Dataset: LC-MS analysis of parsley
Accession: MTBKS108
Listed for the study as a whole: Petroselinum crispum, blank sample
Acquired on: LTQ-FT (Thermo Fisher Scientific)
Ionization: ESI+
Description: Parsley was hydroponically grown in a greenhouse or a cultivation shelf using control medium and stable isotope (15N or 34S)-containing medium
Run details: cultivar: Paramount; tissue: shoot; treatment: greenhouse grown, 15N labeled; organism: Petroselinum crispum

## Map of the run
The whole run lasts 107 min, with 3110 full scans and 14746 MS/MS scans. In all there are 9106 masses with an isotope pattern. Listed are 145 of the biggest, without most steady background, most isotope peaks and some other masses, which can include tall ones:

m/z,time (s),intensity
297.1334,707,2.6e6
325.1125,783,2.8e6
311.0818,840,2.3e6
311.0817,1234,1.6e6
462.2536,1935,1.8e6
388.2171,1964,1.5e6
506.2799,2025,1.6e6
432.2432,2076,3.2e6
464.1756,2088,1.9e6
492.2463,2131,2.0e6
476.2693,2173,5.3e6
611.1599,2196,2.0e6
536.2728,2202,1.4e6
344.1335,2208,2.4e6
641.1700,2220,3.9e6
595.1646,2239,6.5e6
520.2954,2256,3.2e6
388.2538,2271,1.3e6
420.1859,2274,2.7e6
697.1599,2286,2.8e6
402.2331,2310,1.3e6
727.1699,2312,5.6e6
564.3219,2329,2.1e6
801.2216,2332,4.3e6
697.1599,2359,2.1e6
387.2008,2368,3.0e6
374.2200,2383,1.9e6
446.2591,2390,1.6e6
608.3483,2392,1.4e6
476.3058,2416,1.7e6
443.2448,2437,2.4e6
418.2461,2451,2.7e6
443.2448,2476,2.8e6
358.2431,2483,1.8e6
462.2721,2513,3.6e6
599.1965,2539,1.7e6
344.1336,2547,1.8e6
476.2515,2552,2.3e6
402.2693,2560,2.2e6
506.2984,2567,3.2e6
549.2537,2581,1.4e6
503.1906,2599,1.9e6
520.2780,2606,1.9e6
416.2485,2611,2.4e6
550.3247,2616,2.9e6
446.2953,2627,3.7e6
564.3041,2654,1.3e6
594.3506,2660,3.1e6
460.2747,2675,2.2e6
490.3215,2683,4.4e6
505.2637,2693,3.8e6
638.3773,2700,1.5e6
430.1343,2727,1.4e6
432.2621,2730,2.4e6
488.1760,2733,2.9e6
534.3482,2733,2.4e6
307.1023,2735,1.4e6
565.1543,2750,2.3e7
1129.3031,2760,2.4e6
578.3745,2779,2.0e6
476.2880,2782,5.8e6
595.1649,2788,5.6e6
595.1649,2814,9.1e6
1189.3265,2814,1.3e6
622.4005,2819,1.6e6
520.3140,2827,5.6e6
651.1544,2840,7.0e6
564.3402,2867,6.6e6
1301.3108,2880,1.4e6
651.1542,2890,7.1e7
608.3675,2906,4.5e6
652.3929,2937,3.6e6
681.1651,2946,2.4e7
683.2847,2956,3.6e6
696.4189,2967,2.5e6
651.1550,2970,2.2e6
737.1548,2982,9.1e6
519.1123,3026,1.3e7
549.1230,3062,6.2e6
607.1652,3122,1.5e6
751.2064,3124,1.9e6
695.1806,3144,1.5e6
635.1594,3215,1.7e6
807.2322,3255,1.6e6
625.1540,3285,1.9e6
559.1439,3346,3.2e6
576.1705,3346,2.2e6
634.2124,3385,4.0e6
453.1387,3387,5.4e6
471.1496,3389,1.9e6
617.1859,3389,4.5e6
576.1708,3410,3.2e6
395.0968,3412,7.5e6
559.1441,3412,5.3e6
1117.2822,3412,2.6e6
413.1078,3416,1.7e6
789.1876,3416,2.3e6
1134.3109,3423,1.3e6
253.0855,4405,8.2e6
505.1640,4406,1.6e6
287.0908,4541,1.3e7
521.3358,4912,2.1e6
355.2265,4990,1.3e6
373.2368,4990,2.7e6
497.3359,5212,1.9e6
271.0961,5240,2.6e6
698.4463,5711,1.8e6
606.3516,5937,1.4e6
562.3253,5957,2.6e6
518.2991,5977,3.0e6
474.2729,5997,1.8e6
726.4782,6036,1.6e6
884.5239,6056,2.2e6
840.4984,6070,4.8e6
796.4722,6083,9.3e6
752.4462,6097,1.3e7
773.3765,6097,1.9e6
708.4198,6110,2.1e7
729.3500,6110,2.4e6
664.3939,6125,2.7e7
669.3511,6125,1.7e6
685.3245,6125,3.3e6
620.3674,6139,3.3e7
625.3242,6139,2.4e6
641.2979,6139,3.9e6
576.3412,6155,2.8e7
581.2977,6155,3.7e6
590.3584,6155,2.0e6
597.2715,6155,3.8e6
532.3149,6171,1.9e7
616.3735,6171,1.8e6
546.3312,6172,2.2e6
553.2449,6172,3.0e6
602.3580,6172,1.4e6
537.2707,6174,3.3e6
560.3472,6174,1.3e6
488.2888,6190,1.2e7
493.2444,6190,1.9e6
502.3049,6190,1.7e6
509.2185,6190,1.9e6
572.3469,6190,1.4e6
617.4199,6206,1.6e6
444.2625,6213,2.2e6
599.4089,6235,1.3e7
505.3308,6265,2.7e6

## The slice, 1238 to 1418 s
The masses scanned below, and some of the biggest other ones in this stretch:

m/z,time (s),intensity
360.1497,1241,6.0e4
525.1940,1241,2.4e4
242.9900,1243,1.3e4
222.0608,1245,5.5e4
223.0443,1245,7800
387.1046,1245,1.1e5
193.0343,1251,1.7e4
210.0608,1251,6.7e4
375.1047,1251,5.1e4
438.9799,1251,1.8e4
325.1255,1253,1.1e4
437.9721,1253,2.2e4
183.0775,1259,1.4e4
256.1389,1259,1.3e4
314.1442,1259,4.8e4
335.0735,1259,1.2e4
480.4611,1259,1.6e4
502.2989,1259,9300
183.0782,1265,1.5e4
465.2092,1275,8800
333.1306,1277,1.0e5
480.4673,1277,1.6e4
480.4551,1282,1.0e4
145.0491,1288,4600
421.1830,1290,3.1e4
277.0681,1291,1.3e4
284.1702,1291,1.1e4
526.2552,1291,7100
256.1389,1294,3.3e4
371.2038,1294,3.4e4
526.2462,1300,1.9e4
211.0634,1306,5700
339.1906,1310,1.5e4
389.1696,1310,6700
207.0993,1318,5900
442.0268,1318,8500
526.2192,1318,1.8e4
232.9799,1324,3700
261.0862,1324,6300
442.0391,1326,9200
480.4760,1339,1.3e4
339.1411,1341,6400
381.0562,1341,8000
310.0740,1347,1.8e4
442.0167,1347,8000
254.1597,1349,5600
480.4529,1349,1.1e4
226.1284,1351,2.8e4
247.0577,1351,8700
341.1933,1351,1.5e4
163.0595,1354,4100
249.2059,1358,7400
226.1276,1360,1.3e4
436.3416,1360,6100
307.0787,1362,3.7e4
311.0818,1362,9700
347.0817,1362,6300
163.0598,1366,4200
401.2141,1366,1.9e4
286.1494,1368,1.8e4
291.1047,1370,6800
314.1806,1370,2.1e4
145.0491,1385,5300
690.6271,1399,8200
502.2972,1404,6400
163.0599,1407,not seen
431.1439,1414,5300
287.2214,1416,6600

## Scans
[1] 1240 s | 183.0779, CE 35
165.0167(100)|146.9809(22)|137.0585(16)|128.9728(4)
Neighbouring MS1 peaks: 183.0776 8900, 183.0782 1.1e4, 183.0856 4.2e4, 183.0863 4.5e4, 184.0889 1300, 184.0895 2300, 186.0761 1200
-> Tentative composition C6H16O4P+. Some main peaks are unassigned, so the spectrum may be mixed. The spectrum may be mixed.

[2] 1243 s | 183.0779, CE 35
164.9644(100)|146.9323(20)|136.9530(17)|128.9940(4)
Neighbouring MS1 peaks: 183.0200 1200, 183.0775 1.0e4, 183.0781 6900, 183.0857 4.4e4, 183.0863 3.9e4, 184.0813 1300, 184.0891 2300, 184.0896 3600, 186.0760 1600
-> Tentative composition C6H16O4P+. Some main peaks are unassigned, so the spectrum may be mixed. The spectrum may be mixed.

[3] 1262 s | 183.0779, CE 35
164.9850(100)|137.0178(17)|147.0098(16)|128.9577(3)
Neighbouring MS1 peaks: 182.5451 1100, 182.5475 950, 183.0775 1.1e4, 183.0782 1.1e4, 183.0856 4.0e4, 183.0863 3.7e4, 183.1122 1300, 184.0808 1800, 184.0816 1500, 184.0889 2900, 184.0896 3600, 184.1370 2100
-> Tentative composition C6H16O4P+. Some main peaks are unassigned, so the spectrum may be mixed. The spectrum may be mixed.

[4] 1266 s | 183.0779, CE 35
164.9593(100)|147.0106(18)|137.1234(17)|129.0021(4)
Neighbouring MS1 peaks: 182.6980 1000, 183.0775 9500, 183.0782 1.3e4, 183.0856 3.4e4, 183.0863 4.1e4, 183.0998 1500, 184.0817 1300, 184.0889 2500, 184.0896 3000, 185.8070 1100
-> Tentative composition C6H16O4P+. Some main peaks are unassigned, so the spectrum may be mixed. The spectrum may be mixed.

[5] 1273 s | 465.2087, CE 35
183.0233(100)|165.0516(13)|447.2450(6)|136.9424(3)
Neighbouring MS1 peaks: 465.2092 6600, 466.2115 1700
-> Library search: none. Formula candidates: C22H34NaO9+, score 0.27.

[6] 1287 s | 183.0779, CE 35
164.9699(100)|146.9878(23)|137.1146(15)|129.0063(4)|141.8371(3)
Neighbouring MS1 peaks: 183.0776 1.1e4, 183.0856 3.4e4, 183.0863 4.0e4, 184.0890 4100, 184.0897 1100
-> Tentative composition C6H16O4P+. This scan alone may not settle the call. Some main peaks are unassigned, so the spectrum may be mixed. The spectrum may be mixed.

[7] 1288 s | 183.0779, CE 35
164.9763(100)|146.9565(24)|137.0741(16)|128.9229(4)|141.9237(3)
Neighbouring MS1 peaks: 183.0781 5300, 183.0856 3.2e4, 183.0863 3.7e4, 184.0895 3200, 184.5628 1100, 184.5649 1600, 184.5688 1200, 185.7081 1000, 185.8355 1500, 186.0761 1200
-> Tentative composition C6H16O4P+. Some main peaks are unassigned, so the spectrum may be mixed. The spectrum may be mixed.

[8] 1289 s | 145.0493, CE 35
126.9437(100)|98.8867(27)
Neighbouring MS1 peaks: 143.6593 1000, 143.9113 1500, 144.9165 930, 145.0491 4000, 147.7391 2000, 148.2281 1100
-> Tentative composition C6H9O4+. Another ion of the same compound would help confirm this. Some main peaks are unassigned, so the spectrum may be mixed.

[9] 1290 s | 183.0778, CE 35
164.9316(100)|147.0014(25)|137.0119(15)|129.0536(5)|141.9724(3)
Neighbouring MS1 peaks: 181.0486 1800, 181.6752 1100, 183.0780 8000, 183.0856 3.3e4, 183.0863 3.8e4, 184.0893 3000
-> Tentative composition C6H16O4P+. This scan alone may not settle the call. Some main peaks are unassigned, so the spectrum may be mixed. The spectrum may be mixed.

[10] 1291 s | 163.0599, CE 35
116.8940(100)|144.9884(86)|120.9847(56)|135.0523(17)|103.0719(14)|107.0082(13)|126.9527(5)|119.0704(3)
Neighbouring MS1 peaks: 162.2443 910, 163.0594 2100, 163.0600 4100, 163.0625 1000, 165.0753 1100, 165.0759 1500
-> Tentative composition C6H11O5+. This scan alone may not settle the call. Some main peaks are unassigned, so the spectrum may be mixed.

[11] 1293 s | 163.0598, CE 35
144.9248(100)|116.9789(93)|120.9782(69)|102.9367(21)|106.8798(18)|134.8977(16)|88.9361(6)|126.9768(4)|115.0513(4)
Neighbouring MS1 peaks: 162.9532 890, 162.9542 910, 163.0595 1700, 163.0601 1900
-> Tentative composition C6H11O5+. This scan alone may not settle the call. Some main peaks are unassigned, so the spectrum may be mixed. The spectrum may be mixed.

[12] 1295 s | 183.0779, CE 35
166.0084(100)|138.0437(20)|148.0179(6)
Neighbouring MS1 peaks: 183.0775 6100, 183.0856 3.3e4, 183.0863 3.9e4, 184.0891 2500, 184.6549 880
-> Tentative composition C6H16O4P+. Some main peaks are unassigned, so the spectrum may be mixed. The spectrum may be mixed.

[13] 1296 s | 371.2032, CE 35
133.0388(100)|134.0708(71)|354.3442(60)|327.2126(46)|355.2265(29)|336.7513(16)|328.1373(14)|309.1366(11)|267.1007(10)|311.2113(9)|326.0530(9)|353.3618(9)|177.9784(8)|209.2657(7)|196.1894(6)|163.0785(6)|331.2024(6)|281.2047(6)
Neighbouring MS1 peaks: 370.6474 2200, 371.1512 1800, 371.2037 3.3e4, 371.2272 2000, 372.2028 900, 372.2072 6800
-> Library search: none. Formula: undetermined. Mass differences fit CO2 to 327.2126.

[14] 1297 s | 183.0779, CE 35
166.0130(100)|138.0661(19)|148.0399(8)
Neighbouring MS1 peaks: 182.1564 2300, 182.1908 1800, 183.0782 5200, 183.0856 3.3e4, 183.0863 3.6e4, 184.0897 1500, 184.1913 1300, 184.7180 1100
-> Tentative composition C6H16O4P+. This scan alone may not settle the call. Some main peaks are unassigned, so the spectrum may be mixed. The spectrum may be mixed.

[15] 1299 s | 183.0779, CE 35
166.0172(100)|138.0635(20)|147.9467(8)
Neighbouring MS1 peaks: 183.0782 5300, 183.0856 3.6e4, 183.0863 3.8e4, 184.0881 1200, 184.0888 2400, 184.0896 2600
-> Tentative composition C6H16O4P+. This scan alone may not settle the call. Some main peaks are unassigned, so the spectrum may be mixed. The spectrum may be mixed.

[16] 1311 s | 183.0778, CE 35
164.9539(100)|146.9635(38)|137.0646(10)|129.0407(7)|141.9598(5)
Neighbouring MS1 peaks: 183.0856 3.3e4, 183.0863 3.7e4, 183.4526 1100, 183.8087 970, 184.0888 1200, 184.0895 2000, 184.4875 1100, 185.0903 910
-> Tentative composition C6H16O4P+. Some main peaks are unassigned, so the spectrum may be mixed. The spectrum may be mixed.

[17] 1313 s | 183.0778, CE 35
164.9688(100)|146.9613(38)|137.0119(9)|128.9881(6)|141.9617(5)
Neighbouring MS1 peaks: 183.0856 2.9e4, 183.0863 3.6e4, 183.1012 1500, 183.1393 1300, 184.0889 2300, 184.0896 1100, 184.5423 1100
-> Tentative composition C6H16O4P+. Some main peaks are unassigned, so the spectrum may be mixed. The spectrum may be mixed.

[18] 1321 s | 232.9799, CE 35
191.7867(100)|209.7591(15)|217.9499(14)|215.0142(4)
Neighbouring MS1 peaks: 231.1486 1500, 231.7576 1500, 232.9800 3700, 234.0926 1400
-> Likely inorganic or metal-containing ion. Estimated probability 0.80.

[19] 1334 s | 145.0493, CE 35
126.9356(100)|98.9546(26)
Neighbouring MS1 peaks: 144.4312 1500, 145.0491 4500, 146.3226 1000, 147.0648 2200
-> Tentative composition C6H9O4+. This scan alone may not settle the call. Some main peaks are unassigned, so the spectrum may be mixed.

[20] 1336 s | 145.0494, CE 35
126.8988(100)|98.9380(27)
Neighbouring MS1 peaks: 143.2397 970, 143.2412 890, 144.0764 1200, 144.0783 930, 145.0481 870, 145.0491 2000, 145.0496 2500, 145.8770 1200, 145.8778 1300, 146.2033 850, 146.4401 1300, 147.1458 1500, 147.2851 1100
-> Tentative composition C6H9O4+. Some main peaks are unassigned, so the spectrum may be mixed. The spectrum may be mixed.

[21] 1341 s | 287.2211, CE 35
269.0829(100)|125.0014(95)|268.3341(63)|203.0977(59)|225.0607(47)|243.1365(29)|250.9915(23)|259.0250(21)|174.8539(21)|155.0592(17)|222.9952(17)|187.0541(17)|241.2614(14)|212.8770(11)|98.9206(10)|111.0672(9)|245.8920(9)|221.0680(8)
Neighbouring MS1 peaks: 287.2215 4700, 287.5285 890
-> Tentative composition C16H31O4+. This scan alone may not settle the call. Some main peaks are unassigned, so the spectrum may be mixed.

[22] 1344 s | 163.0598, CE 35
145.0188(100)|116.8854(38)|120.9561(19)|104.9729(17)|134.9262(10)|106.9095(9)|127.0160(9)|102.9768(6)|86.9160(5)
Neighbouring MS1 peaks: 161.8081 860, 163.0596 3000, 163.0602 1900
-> Tentative composition C6H11O5+. Another ion of the same compound would help confirm this. Some main peaks are unassigned, so the spectrum may be mixed.

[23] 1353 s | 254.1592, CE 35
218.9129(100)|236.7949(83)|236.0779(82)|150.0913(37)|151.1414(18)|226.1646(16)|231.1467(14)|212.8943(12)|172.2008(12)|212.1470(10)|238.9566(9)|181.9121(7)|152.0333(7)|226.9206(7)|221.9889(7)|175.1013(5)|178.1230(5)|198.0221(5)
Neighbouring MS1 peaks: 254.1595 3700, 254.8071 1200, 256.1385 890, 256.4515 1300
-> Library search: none. Formula: undetermined. Mass differences fit CO to 226.1646.

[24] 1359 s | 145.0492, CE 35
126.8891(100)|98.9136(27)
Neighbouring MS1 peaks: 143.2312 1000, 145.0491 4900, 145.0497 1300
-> Tentative composition C6H9O4+. Some main peaks are unassigned, so the spectrum may be mixed.

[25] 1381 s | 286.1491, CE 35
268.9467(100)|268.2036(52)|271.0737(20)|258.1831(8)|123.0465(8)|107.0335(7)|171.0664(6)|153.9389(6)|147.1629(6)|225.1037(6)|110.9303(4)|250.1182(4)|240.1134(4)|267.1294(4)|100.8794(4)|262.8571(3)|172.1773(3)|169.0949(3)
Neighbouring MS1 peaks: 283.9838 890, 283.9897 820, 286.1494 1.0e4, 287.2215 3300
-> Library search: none. Formula: undetermined.

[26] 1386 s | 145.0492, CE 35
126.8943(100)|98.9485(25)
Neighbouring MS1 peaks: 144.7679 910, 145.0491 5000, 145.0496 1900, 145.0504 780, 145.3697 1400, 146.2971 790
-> Tentative composition C6H9O4+. This scan alone may not settle the call. Some main peaks are unassigned, so the spectrum may be mixed.

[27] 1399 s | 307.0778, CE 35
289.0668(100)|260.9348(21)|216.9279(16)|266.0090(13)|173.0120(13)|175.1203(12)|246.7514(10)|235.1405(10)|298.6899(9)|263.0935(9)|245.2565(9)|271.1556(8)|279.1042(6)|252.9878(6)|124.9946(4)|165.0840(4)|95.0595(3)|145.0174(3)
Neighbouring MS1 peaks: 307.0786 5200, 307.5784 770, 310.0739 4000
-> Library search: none. Formula candidates: C10H15N2O9+, score 0.11. Mass differences fit H2O to 289.0668.

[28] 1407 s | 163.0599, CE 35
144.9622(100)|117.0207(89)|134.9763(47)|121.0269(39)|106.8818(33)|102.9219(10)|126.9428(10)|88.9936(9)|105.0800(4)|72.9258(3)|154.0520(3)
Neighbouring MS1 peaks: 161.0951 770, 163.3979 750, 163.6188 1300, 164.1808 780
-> Tentative composition C6H11O5+. Another ion of the same compound would help confirm this. Some main peaks are unassigned, so the spectrum may be mixed.

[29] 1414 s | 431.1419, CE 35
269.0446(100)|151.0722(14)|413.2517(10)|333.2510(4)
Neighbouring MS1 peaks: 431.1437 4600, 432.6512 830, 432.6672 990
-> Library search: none. Formula: undetermined.

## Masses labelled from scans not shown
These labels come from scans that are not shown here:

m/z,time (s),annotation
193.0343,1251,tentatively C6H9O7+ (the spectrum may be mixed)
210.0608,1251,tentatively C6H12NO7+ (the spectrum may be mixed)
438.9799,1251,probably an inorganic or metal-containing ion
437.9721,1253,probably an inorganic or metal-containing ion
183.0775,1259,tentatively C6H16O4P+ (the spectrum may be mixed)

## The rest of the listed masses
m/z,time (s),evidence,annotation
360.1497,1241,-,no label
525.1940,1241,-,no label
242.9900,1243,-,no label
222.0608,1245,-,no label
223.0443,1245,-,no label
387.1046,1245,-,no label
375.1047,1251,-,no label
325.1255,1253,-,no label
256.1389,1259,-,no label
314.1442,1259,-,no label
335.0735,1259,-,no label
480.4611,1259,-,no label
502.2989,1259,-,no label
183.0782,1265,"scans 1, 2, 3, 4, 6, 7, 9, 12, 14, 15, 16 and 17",tentatively C6H16O4P+ (the spectrum may be mixed)
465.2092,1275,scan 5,no label
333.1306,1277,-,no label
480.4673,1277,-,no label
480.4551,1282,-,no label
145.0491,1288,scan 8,tentatively C6H9O4+ (the spectrum may be mixed)
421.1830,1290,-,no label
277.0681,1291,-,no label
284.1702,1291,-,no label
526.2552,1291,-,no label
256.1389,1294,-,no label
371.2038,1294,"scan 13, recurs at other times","no label (perhaps background, or a peak's tail)"
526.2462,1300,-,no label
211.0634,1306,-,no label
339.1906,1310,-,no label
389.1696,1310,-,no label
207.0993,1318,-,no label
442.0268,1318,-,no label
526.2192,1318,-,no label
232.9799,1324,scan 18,probably an inorganic or metal-containing ion
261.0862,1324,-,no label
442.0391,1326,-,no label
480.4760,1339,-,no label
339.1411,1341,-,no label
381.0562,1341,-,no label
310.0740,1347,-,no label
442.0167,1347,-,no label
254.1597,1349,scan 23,no label
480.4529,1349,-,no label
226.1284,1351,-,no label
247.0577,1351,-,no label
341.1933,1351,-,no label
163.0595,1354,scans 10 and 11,tentatively C6H11O5+ (the spectrum may be mixed)
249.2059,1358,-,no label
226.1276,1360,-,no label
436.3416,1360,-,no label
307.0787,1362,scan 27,no label
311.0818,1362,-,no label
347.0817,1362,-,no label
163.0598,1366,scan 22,tentatively C6H11O5+ (the spectrum may be mixed)
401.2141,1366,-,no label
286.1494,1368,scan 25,no label
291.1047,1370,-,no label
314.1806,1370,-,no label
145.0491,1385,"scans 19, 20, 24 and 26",tentatively C6H9O4+ (the spectrum may be mixed)
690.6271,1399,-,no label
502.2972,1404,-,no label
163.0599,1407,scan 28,"tentatively C6H11O5+ (the spectrum may be mixed) (not in the survey scan, so doubtful)"
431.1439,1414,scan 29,no label
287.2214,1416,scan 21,tentatively C16H31O4+ (the spectrum may be mixed)